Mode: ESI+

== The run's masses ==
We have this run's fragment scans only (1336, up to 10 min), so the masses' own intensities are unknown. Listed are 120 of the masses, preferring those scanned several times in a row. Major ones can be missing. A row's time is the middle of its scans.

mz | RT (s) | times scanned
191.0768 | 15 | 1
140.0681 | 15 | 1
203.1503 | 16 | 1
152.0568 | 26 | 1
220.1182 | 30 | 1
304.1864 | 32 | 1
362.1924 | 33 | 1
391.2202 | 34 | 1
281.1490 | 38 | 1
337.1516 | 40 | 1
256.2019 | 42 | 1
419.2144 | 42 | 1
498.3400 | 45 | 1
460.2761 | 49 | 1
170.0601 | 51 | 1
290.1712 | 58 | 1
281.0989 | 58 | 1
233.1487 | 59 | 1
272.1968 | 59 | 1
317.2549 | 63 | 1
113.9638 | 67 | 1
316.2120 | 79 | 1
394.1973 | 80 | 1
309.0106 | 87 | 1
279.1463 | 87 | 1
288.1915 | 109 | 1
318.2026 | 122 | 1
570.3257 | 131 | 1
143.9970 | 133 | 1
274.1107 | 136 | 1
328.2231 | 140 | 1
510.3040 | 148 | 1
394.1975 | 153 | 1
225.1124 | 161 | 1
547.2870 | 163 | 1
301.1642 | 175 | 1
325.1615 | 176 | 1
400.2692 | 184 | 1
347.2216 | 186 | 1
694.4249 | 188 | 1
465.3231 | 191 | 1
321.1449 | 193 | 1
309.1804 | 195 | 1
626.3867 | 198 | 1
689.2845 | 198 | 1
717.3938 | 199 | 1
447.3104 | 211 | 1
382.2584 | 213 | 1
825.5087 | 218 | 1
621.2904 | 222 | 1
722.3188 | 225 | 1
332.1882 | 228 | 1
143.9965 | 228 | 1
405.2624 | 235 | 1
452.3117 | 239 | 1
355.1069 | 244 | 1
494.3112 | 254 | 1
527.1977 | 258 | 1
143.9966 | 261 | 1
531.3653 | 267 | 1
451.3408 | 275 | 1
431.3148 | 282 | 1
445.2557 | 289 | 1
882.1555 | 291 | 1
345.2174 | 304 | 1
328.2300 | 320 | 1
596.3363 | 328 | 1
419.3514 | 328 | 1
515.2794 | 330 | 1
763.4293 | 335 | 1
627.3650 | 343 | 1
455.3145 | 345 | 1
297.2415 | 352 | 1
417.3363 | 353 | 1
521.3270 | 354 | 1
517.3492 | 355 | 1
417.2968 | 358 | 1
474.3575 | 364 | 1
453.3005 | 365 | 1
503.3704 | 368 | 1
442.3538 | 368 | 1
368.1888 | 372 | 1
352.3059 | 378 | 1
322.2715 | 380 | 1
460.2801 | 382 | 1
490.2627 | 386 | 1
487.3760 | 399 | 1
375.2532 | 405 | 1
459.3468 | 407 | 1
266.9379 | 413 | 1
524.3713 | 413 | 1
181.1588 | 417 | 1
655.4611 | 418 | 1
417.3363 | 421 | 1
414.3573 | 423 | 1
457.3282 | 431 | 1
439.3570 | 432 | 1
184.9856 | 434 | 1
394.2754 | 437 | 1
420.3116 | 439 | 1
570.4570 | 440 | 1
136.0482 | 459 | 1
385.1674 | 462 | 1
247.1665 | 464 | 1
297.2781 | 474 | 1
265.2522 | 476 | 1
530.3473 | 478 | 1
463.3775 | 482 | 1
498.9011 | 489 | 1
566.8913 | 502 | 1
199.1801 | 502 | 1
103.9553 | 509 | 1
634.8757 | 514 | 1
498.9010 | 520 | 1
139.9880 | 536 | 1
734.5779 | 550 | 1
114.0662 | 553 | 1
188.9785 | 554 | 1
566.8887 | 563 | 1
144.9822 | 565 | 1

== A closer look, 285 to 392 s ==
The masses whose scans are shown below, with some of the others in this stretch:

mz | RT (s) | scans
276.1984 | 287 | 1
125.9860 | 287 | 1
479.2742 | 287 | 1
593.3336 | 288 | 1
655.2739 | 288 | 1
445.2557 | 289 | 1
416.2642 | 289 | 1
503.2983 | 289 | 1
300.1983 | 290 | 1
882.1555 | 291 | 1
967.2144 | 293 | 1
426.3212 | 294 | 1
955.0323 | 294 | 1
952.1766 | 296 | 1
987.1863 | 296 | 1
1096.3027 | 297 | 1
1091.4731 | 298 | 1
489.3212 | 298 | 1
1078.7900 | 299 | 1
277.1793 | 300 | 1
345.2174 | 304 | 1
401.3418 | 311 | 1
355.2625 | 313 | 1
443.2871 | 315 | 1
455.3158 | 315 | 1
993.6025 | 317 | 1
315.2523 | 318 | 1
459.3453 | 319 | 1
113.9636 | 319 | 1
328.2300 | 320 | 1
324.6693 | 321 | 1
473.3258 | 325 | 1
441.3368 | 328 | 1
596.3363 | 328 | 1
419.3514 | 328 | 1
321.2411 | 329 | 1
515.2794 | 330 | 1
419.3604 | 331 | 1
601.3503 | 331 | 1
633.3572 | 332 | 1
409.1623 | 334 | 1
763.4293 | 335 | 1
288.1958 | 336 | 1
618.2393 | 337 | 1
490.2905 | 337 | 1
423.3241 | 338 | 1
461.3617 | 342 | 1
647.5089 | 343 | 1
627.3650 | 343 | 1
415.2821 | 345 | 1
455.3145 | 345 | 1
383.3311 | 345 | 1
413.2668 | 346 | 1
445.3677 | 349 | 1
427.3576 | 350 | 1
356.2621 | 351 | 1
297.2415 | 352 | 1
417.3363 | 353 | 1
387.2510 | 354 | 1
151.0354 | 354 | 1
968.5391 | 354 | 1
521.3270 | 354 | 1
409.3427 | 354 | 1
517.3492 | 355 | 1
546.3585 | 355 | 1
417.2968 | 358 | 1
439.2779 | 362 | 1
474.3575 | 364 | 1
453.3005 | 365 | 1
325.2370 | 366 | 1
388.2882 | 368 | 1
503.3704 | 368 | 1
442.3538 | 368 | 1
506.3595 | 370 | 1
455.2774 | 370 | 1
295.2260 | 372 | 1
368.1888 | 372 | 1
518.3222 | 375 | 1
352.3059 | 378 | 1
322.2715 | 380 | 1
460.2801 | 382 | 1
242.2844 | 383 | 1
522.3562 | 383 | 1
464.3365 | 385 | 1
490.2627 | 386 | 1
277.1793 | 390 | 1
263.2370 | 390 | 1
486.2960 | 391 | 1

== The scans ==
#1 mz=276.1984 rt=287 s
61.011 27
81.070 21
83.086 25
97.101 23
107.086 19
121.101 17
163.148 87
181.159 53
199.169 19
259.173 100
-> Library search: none. Tentative formulas, best first: C14H30NO2S+, score 0.48. Neutral losses: NH3 to 259.173. By mass alone: 97.101 C7H13+, 83.086 C6H11+.

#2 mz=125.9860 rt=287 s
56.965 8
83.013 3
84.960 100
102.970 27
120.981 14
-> Likely calcium adduct ion: CaC3H4NO2+.

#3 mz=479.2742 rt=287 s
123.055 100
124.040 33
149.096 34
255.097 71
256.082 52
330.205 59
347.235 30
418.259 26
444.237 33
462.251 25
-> Tentative composition C25H39N2O7+. This scan alone may not settle the call.
Peak formulas, by exact mass: m/z 462.251 C25H36NO7+ loss of NH3 | m/z 444.237 C25H34NO6+ loss of H2O + NH3 | m/z 418.259 C24H36NO5+ loss of CH3NO2 | m/z 347.235 C20H31N2O3+ loss of C5H8O4 | m/z 330.205 C20H28NO3+ loss of C5H11NO4 | m/z 256.082 C11H14NO6+ | m/z 255.097 C11H15N2O5+ | m/z 149.096 C10H13O+ | m/z 124.040 C6H6NO2+ | m/z 123.055 C6H7N2O+

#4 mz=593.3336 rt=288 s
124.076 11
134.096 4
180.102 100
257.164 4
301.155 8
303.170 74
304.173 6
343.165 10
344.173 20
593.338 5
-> Tentatively Urobilinogen, CCC1=C(C)C(Cc2[nH]c(Cc3[nH]c(CC4NC(=O)C(C)=C4CC)c(C)c3CCC(=O)O)c(CCC(=O)O)c2C)NC1=O (C33H44N4O6, [M+H]+). Class: Tetrapyrroles and derivatives.
Peak formulas, by exact mass: m/z 593.338 precursor | m/z 344.173 C19H24N2O4+• | m/z 343.165 C19H23N2O4+ | m/z 303.170 C17H23N2O3+ | m/z 301.155 C17H21N2O3+ | m/z 180.102 C10H14NO2+ | m/z 134.096 C9H12N+ | m/z 124.076 C7H10NO+
Ranked candidates for C33H44N4O6 [M+H]+: 0.64 Urobilinogen, CCC1=C(C)C(Cc2[nH]c(Cc3[nH]c(CC4NC(=O)C(C)=C4CC)c(C)c3CCC(=O)O)c(CCC(=O)O)c2C)NC1=O | 0.06 CCC1=C(C)C(Cc2[nH]c(Cc3[nH]c(CC4NC(=O)C(CC)=C4C)c(C)c3CCC(=O)O)c(CCC(=O)O)c2C)NC1=O | 0.30 none of these

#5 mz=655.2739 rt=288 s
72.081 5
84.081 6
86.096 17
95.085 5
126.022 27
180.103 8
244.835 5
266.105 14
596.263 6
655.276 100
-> Tentative composition C36H39N4O8+. This scan alone may not settle the call.
Peak formulas, by exact mass: m/z 655.276 precursor | m/z 266.105 C16H14N2O2+• | m/z 180.103 C10H14NO2+ | m/z 95.085 C7H11+ | m/z 86.096 C5H12N+ | m/z 84.081 C5H10N+ | m/z 72.081 C4H10N+

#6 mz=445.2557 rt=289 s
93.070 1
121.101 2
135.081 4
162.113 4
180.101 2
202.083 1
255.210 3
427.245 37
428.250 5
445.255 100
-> Likely formula C24H38O6 ([M+Na]+, ion C24H38NaO6+).
Peak formulas, by exact mass: m/z 445.255 precursor | m/z 427.245 C24H36NaO5+ loss of H2O | m/z 255.210 C19H27+ loss of C5H11NaO6 | m/z 135.081 C9H11O+ | m/z 121.101 C9H13+

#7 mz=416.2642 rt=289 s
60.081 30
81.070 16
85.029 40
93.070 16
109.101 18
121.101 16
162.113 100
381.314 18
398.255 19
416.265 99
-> Likely formula C21H37NO7 ([M+H]+, ion C21H38NO7+). Class: Fatty Acyls.
Peak formulas, by exact mass: m/z 416.265 precursor | m/z 398.255 C21H36NO6+ loss of H2O | m/z 162.113 C7H16NO3+ | m/z 121.101 C9H13+ | m/z 109.101 C8H13+ | m/z 93.070 C7H9+ | m/z 85.029 C4H5O2+ | m/z 81.070 C6H9+ | m/z 60.081 C3H10N+

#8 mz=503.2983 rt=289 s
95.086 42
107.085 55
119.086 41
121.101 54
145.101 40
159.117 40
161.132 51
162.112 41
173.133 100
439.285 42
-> Composition C29H43O7+; not identified further.
Peak formulas, by exact mass: m/z 439.285 C28H39O4+ loss of CH2O2 + H2O | m/z 173.133 C13H17+ | m/z 161.132 C12H17+ | m/z 159.117 C12H15+ | m/z 145.101 C11H13+ | m/z 121.101 C9H13+ | m/z 119.086 C9H11+ | m/z 107.085 C8H11+ | m/z 95.086 C7H11+

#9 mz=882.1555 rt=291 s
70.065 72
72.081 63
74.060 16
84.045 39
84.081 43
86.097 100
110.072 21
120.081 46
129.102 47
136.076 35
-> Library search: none. No confident formula. By mass alone: 136.076 C8H10NO+, 129.102 C6H13N2O+, 120.081 C8H10N+, 86.097 C5H12N+, 84.081 C5H10N+, 84.045 C4H6NO+, 74.060 C3H8NO+, 72.081 C4H10N+, 70.065 C4H8N+. Commonly read as 136.076 (tyrosine immonium), 120.081 (phenylalanine immonium), 86.097 (leucine or isoleucine immonium), though other structures fit.

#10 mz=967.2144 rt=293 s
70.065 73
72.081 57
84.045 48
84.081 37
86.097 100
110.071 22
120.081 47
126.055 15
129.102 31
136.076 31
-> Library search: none. No confident formula. By mass alone: 136.076 C8H10NO+, 129.102 C6H13N2O+, 120.081 C8H10N+, 86.097 C5H12N+, 84.081 C5H10N+, 84.045 C4H6NO+, 72.081 C4H10N+, 70.065 C4H8N+. Commonly read as 136.076 (tyrosine immonium), 120.081 (phenylalanine immonium), 86.097 (leucine or isoleucine immonium), though other structures fit.

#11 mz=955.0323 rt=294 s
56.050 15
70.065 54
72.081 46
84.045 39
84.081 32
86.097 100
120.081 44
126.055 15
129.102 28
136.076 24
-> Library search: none. No confident formula. By mass alone: 136.076 C8H10NO+, 129.102 C6H13N2O+, 126.055 C6H8NO2+, 120.081 C8H10N+, 86.097 C5H12N+, 84.081 C5H10N+, 84.045 C4H6NO+, 72.081 C4H10N+, 70.065 C4H8N+, 56.050 C3H6N+. Commonly read as 136.076 (tyrosine immonium), 120.081 (phenylalanine immonium), 86.097 (leucine or isoleucine immonium), though other structures fit.

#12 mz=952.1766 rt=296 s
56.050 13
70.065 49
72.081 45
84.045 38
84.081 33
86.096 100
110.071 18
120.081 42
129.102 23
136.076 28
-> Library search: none. No confident formula. By mass alone: 120.081 C8H10N+, 110.071 C5H8N3+, 86.096 C5H12N+, 84.081 C5H10N+, 84.045 C4H6NO+, 72.081 C4H10N+, 70.065 C4H8N+, 56.050 C3H6N+. Commonly read as 120.081 (phenylalanine immonium), 110.071 (histidine immonium), 86.096 (leucine or isoleucine immonium), though other structures fit.

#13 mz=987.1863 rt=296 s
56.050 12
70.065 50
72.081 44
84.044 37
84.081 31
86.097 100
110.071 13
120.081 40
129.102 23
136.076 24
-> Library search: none. No confident formula. By mass alone: 120.081 C8H10N+, 110.071 C5H8N3+, 86.097 C5H12N+, 84.081 C5H10N+, 84.044 C4H6NO+, 72.081 C4H10N+, 70.065 C4H8N+, 56.050 C3H6N+. Commonly read as 120.081 (phenylalanine immonium), 86.097 (leucine or isoleucine immonium), 84.081 (lysine or pipecolate immonium), though other structures fit.

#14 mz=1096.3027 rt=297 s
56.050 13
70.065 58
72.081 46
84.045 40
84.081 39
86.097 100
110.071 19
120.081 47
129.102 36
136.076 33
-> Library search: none. No confident formula. By mass alone: 120.081 C8H10N+, 86.097 C5H12N+, 84.081 C5H10N+, 84.045 C4H6NO+, 72.081 C4H10N+, 70.065 C4H8N+, 56.050 C3H6N+. Commonly read as 120.081 (phenylalanine immonium), 86.097 (leucine or isoleucine immonium), 84.081 (lysine or pipecolate immonium), though other structures fit.

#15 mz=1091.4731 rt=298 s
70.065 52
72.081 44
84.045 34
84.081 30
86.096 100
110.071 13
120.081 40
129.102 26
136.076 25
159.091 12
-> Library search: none. No confident formula. By mass alone: 159.091 C10H11N2+, 120.081 C8H10N+, 110.071 C5H8N3+, 86.096 C5H12N+, 84.081 C5H10N+, 84.045 C4H6NO+, 72.081 C4H10N+, 70.065 C4H8N+. Commonly read as 120.081 (phenylalanine immonium), 86.096 (leucine or isoleucine immonium), 84.081 (lysine or pipecolate immonium), though other structures fit.

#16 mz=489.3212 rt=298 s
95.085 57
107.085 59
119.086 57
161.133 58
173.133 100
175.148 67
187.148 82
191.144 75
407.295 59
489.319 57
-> Level 3: related to the [M+H]+ ion of ilexgeninA, CC1CCC2(C(=O)O)CCC3(C)C(=CCC4C5(C)CCC(O)C(C)(C(=O)O)C5CCC43C)C2C1(C)O, with -CH2 (-14.0157 Da). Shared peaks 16, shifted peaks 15. So [M+H]+ of C29H44O6. The link is tentative.
Peak formulas, by exact mass: m/z 489.319 precursor | m/z 407.295 C28H39O2+ | m/z 187.148 C14H19+ | m/z 175.148 C13H19+ | m/z 173.133 C13H17+ | m/z 161.133 C12H17+ | m/z 119.086 C9H11+ | m/z 107.085 C8H11+ | m/z 95.085 C7H11+

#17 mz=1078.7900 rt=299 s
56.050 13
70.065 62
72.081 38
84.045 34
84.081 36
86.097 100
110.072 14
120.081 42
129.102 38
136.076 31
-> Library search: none. No confident formula. By mass alone: 136.076 C8H10NO+, 129.102 C6H13N2O+, 120.081 C8H10N+, 86.097 C5H12N+, 84.081 C5H10N+, 84.045 C4H6NO+, 72.081 C4H10N+, 70.065 C4H8N+, 56.050 C3H6N+. Commonly read as 136.076 (tyrosine immonium), 120.081 (phenylalanine immonium), 86.097 (leucine or isoleucine immonium), though other structures fit.

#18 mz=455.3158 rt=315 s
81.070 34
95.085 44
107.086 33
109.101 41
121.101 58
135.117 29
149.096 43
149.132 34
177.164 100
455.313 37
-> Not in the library, but it fragments like Enoxolone (CC1(C(=O)O)CCC2(C)CCC3(C)C(=C2C1)CC(=O)C1C2(C)CCC(O)C(C)(C)C2CCC13C) offset by -16.0313 = -CH4. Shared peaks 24, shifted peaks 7. Formula C29H42O4, [M+H]+. The formula is firmer than the structure.
Peak formulas, by exact mass: m/z 455.313 precursor | m/z 177.164 C13H21+ | m/z 149.132 C11H17+ | m/z 149.096 C10H13O+ | m/z 135.117 C10H15+ | m/z 121.101 C9H13+ | m/z 109.101 C8H13+ | m/z 107.086 C8H11+ | m/z 95.085 C7H11+ | m/z 81.070 C6H9+

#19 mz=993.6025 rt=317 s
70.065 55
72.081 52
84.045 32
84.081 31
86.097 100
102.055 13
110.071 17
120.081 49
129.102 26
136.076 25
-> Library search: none. No confident formula. By mass alone: 129.102 C6H13N2O+, 120.081 C8H10N+, 102.055 C4H8NO2+, 86.097 C5H12N+, 84.081 C5H10N+, 84.045 C4H6NO+, 72.081 C4H10N+, 70.065 C4H8N+. Commonly read as 120.081 (phenylalanine immonium), 86.097 (leucine or isoleucine immonium), 84.081 (lysine or pipecolate immonium), though other structures fit.

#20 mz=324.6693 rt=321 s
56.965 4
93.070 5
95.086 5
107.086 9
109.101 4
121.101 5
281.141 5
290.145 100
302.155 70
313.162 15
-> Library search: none. No confident formula. By mass alone: 121.101 C9H13+, 107.086 C8H11+, 93.070 C7H9+.

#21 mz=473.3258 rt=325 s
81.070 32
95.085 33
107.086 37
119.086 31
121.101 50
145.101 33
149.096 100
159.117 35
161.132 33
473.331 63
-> Level 3: related to the [M+H]+ ion of Enoxolone, CC1(C(=O)O)CCC2(C)CCC3(C)C(=C2C1)CC(=O)C1C2(C)CCC(O)C(C)(C)C2CCC13C, with +O -CH2 (+1.9793 Da). 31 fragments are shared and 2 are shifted. That gives C29H44O5 ([M+H]+). The link is tentative.
Peak formulas, by exact mass: m/z 473.331 precursor | m/z 161.132 C12H17+ | m/z 159.117 C12H15+ | m/z 149.096 C10H13O+ | m/z 145.101 C11H13+ | m/z 121.101 C9H13+ | m/z 119.086 C9H11+ | m/z 107.086 C8H11+ | m/z 95.085 C7H11+ | m/z 81.070 C6H9+

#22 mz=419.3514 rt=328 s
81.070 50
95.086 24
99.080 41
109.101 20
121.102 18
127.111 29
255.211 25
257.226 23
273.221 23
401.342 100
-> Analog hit: 22,26-Epimino-5alpha-cholestan-3beta,20-diol | CC1CCC(C(C)(O)C2CCC3C4CCC5CC(O)CCC5(C)C4CCC32C)NC1 | [M+H]+ | delta +0.9840 | +O -HN. (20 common, 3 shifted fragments) Ion C27H47O3+, neutral C27H46O3. The scaffold is a hypothesis.
Peak formulas, by exact mass: m/z 401.342 C27H45O2+ loss of H2O | m/z 127.111 C8H15O+ | m/z 121.102 C9H13+ | m/z 109.101 C8H13+ | m/z 99.080 C6H11O+ | m/z 95.086 C7H11+ | m/z 81.070 C6H9+

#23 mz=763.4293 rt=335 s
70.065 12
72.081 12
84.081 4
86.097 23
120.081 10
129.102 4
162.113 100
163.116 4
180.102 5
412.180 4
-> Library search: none. No confident formula. By mass alone: 162.113 C7H16NO3+, 120.081 C8H10N+, 86.097 C5H12N+, 72.081 C4H10N+, 70.065 C4H8N+. Commonly read as 86.097 (leucine or isoleucine immonium), though other structures fit.

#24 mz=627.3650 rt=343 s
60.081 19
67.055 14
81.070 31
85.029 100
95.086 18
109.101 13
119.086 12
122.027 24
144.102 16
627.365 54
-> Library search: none. Tentative formulas, best first: C35H51N2O8+, score 0.15. By mass alone: 144.102 C7H14NO2+, 119.086 C9H11+, 109.101 C8H13+, 95.086 C7H11+, 85.029 C4H5O2+, 81.070 C6H9+, 67.055 C5H7+, 60.081 C3H10N+. Commonly read as 85.029 (the acylcarnitine marker), though other structures fit.

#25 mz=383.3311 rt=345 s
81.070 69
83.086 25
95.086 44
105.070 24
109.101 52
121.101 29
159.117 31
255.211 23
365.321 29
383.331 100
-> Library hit: 24-oxocholesterol (LMST01010133); C27H44O2; [M+H-H2O]+; CC(C)C(=O)CCC(C)C1CCC2C3CC=C4CC(O)CCC4(C)C3CCC12C. Class: Steroids and steroid derivatives.
Peak formulas, by exact mass: m/z 383.331 precursor | m/z 365.321 C27H41+ loss of H2O | m/z 255.211 C19H27+ loss of C8H16O | m/z 159.117 C12H15+ | m/z 121.101 C9H13+ | m/z 109.101 C8H13+ | m/z 105.070 C8H9+ | m/z 95.086 C7H11+ | m/z 83.086 C6H11+ | m/z 81.070 C6H9+

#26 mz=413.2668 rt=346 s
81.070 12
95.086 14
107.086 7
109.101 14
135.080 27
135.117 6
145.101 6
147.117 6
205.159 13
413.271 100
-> Level 4: C26H37O4+.
Peak formulas, by exact mass: m/z 413.271 precursor | m/z 205.159 C14H21O+ | m/z 147.117 C11H15+ | m/z 145.101 C11H13+ | m/z 135.117 C10H15+ | m/z 135.080 C9H11O+ | m/z 109.101 C8H13+ | m/z 107.086 C8H11+ | m/z 95.086 C7H11+ | m/z 81.070 C6H9+

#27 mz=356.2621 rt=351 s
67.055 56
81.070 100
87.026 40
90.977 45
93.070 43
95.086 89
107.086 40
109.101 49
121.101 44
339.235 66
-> Best formula C20H37NO2S as [M+H]+; not identified further.
Peak formulas, by exact mass: m/z 339.235 C20H35O2S+ loss of NH3 | m/z 121.101 C9H13+ | m/z 109.101 C8H13+ | m/z 107.086 C8H11+ | m/z 95.086 C7H11+ | m/z 93.070 C7H9+ | m/z 87.026 C4H7S+ | m/z 81.070 C6H9+ | m/z 67.055 C5H7+

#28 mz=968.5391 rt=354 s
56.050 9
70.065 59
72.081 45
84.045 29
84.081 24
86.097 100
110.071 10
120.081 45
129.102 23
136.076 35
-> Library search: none. No confident formula. By mass alone: 129.102 C6H13N2O+, 120.081 C8H10N+, 110.071 C5H8N3+, 86.097 C5H12N+, 84.081 C5H10N+, 84.045 C4H6NO+, 72.081 C4H10N+, 70.065 C4H8N+, 56.050 C3H6N+. Commonly read as 120.081 (phenylalanine immonium), 86.097 (leucine or isoleucine immonium), 84.081 (lysine or pipecolate immonium), though other structures fit.

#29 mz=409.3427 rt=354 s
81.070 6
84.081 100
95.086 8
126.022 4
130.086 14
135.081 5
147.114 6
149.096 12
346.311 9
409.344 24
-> Likely formula C24H44N2O3 ([M+H]+, ion C24H45N2O3+). Class: Carboxylic acids and derivatives.
Peak formulas, by exact mass: m/z 409.344 precursor | m/z 346.311 C23H40NO+ loss of CH5NO2 | m/z 149.096 C10H13O+ | m/z 147.114 C6H15N2O2+ | m/z 135.081 C9H11O+ | m/z 130.086 C6H12NO2+ | m/z 95.086 C7H11+ | m/z 84.081 C5H10N+ | m/z 81.070 C6H9+

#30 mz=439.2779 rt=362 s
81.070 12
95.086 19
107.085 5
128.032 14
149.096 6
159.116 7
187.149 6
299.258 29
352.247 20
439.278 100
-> Likely formula C21H40N2O6 ([M+Na]+, ion C21H40N2NaO6+). Class: Carboxylic acids and derivatives.
Peak formulas, by exact mass: m/z 439.278 precursor | m/z 299.258 C18H35O3+ loss of C3H5N2NaO3 | m/z 187.149 C14H19+ | m/z 159.116 C12H15+ | m/z 149.096 C10H13O+ | m/z 128.032 C3H7NNaO3+ | m/z 107.085 C8H11+ | m/z 95.086 C7H11+ | m/z 81.070 C6H9+

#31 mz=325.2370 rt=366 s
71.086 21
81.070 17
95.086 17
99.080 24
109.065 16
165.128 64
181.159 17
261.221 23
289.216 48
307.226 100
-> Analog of FA 18:2;O; mass difference +27.9949, +CO. (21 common, 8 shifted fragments) Formula C19H32O4, [M+H]+. The formula is firmer than the structure.
Peak formulas, by exact mass: m/z 307.226 C19H31O3+ loss of H2O | m/z 289.216 C19H29O2+ loss of 2 H2O | m/z 261.221 C18H29O+ loss of CH2O2 + H2O | m/z 181.159 C12H21O+ loss of C7H12O3 | m/z 165.128 C11H17O+ loss of C8H16O3 | m/z 109.065 C7H9O+ | m/z 99.080 C6H11O+ | m/z 95.086 C7H11+ | m/z 81.070 C6H9+

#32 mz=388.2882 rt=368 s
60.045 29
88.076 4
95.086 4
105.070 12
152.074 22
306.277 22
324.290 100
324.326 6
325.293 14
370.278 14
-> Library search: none. Tentative formulas, best first: C21H42NO3S+, score 0.89. Top candidate: [M+H]+ of C21H41NO3S. If C21H42NO3S+: fragments: 370.278 C21H40NO2S+, 324.326 C21H42NO+, 324.290 C20H38NO2+, 152.074 C5H14NO2S+, 105.070 C8H9+, 95.086 C7H11+, 60.045 C2H6NO+. Neutral losses: H2O to 370.278.

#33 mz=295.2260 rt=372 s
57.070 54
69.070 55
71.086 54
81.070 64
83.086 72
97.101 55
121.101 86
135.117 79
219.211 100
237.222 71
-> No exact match. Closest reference: MG 16:1 ([M+H-H2O]+ 311.2581), shifted by -16.0313 (-CH4). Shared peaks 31, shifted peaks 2. Ion formula C18H31O3+. Treat the relationship as a lead only.
Peak formulas, by exact mass: m/z 237.222 C16H29O+ loss of C2H2O2 | m/z 219.211 C16H27+ loss of C2H4O3 | m/z 135.117 C10H15+ loss of C8H16O3 | m/z 121.101 C9H13+ loss of C9H18O3 | m/z 97.101 C7H13+ loss of C11H18O3 | m/z 83.086 C6H11+ | m/z 81.070 C6H9+ | m/z 71.086 C5H11+ | m/z 69.070 C5H9+ | m/z 57.070 C4H9+

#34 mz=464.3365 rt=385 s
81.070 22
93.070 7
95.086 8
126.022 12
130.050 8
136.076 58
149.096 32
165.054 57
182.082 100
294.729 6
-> Likely formula C27H45NO5 ([M+H]+, ion C27H46NO5+). Class: Carboxylic acids and derivatives.
Peak formulas, by exact mass: m/z 182.082 C9H12NO3+ | m/z 165.054 C9H9O3+ | m/z 149.096 C10H13O+ | m/z 136.076 C8H10NO+ | m/z 130.050 C5H8NO3+ | m/z 95.086 C7H11+ | m/z 93.070 C7H9+ | m/z 81.070 C6H9+

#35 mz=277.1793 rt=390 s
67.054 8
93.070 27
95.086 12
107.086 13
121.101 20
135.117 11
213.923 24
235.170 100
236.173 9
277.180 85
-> Composition C17H25O3+; not identified further.
Peak formulas, by exact mass: m/z 277.180 precursor | m/z 235.170 C15H23O2+ loss of C2H2O | m/z 135.117 C10H15+ loss of C7H10O3 | m/z 121.101 C9H13+ loss of C8H12O3 | m/z 107.086 C8H11+ loss of C9H14O3 | m/z 95.086 C7H11+ loss of C10H14O3 | m/z 93.070 C7H9+ loss of C10H16O3 | m/z 67.054 C5H7+
Ranked candidates for C17H24O3 [M+H]+: 0.10 CC(=O)OC(=O)C(C)=CCCC1(C)C2CC=C(C)C1C2 | 0.10 (3-formyl-7,11-dimethyldodeca-1,3,6,10-tetraenyl) acetate, CC(=O)OC=CC(C=O)=CCC=C(C)CCC=C(C)C | 0.09 Onchidal, C=C1CCCC(C)(C)C1CC=C(C=O)C=COC(C)=O | 0.71 none of these

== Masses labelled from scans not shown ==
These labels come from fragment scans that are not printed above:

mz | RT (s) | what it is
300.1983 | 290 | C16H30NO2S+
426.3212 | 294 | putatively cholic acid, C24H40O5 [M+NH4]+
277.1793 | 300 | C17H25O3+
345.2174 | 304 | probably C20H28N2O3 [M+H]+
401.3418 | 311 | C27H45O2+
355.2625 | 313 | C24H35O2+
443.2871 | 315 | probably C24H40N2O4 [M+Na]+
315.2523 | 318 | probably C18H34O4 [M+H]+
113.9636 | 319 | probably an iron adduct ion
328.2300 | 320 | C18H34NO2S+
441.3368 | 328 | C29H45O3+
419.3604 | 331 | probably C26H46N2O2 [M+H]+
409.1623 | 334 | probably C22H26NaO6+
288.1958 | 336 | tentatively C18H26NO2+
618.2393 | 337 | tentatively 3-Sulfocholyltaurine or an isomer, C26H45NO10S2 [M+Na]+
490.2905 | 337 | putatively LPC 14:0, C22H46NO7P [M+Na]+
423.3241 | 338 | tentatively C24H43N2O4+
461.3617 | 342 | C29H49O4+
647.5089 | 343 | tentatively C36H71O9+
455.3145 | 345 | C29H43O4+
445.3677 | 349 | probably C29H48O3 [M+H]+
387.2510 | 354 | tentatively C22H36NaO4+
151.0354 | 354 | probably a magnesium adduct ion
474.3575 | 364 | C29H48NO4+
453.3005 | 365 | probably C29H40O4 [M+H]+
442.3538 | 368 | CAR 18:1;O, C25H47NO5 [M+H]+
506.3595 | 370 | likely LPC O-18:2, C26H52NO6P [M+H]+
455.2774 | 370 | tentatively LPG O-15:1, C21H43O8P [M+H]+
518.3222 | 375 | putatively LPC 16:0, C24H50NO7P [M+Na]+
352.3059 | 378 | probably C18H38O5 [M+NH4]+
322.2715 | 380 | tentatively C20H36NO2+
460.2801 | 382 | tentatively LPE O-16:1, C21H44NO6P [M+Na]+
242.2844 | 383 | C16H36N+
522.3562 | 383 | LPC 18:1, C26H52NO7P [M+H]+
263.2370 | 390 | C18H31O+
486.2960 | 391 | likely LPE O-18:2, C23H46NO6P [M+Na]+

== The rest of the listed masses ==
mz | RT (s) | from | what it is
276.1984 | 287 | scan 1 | unlabelled
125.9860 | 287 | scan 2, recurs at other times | probably a calcium adduct ion (perhaps background, or a peak's tail)
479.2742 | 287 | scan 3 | tentatively C25H39N2O7+
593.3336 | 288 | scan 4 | tentatively Urobilinogen, C33H44N4O6 [M+H]+
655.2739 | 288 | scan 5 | tentatively C36H39N4O8+
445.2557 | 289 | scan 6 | probably C24H38O6 [M+Na]+
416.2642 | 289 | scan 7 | probably C21H37NO7 [M+H]+
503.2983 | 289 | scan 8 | C29H43O7+
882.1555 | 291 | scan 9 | unlabelled
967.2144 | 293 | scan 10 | unlabelled
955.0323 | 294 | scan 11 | unlabelled
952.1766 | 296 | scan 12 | unlabelled
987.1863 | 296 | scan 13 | unlabelled
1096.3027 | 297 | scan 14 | unlabelled
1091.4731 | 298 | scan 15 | unlabelled
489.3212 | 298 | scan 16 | probably C29H44O6 [M+H]+
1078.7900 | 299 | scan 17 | unlabelled
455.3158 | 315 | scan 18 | probably C29H42O4 [M+H]+
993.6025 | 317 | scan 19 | unlabelled
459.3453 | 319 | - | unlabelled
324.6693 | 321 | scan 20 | unlabelled
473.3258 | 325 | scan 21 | probably C29H44O5 [M+H]+
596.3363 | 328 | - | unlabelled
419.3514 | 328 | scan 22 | probably C27H46O3 [M+H]+
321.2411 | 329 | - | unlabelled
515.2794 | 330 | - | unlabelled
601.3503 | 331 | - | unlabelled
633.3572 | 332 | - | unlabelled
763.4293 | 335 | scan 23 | unlabelled
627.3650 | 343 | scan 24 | unlabelled
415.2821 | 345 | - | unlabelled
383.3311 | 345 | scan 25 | putatively 24-oxocholesterol (LMST01010133), C27H44O2 [M+H-H2O]+
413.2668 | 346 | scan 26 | C26H37O4+
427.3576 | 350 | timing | probably [M+H-H2O]+ of the molecule that gives 445.3677 (C29H48O3)
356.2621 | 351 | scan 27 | probably C20H37NO2S [M+H]+
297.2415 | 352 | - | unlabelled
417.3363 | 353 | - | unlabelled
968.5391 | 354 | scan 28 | unlabelled
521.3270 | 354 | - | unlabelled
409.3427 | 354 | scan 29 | probably C24H44N2O3 [M+H]+
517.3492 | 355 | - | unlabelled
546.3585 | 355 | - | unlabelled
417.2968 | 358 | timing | probably [M+H]+ of the molecule that gives 439.2779 (C21H40N2O6)
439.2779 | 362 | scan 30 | probably C21H40N2O6 [M+Na]+
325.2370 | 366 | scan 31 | probably C19H32O4 [M+H]+
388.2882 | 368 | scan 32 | unlabelled
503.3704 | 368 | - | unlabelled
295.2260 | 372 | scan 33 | C18H31O3+
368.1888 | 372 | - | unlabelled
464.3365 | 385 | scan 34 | probably C27H45NO5 [M+H]+
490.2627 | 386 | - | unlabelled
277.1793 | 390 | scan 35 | C17H25O3+

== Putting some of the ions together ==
- At 349 s, 2 masses probably come from one molecule, C29H48O3: 445.3677 [M+H]+ and 427.3576 [M+H-H2O]+.
- At 362 s, 2 masses probably come from one molecule, C21H40N2O6: 439.2779 [M+Na]+ and 417.2968 [M+H]+.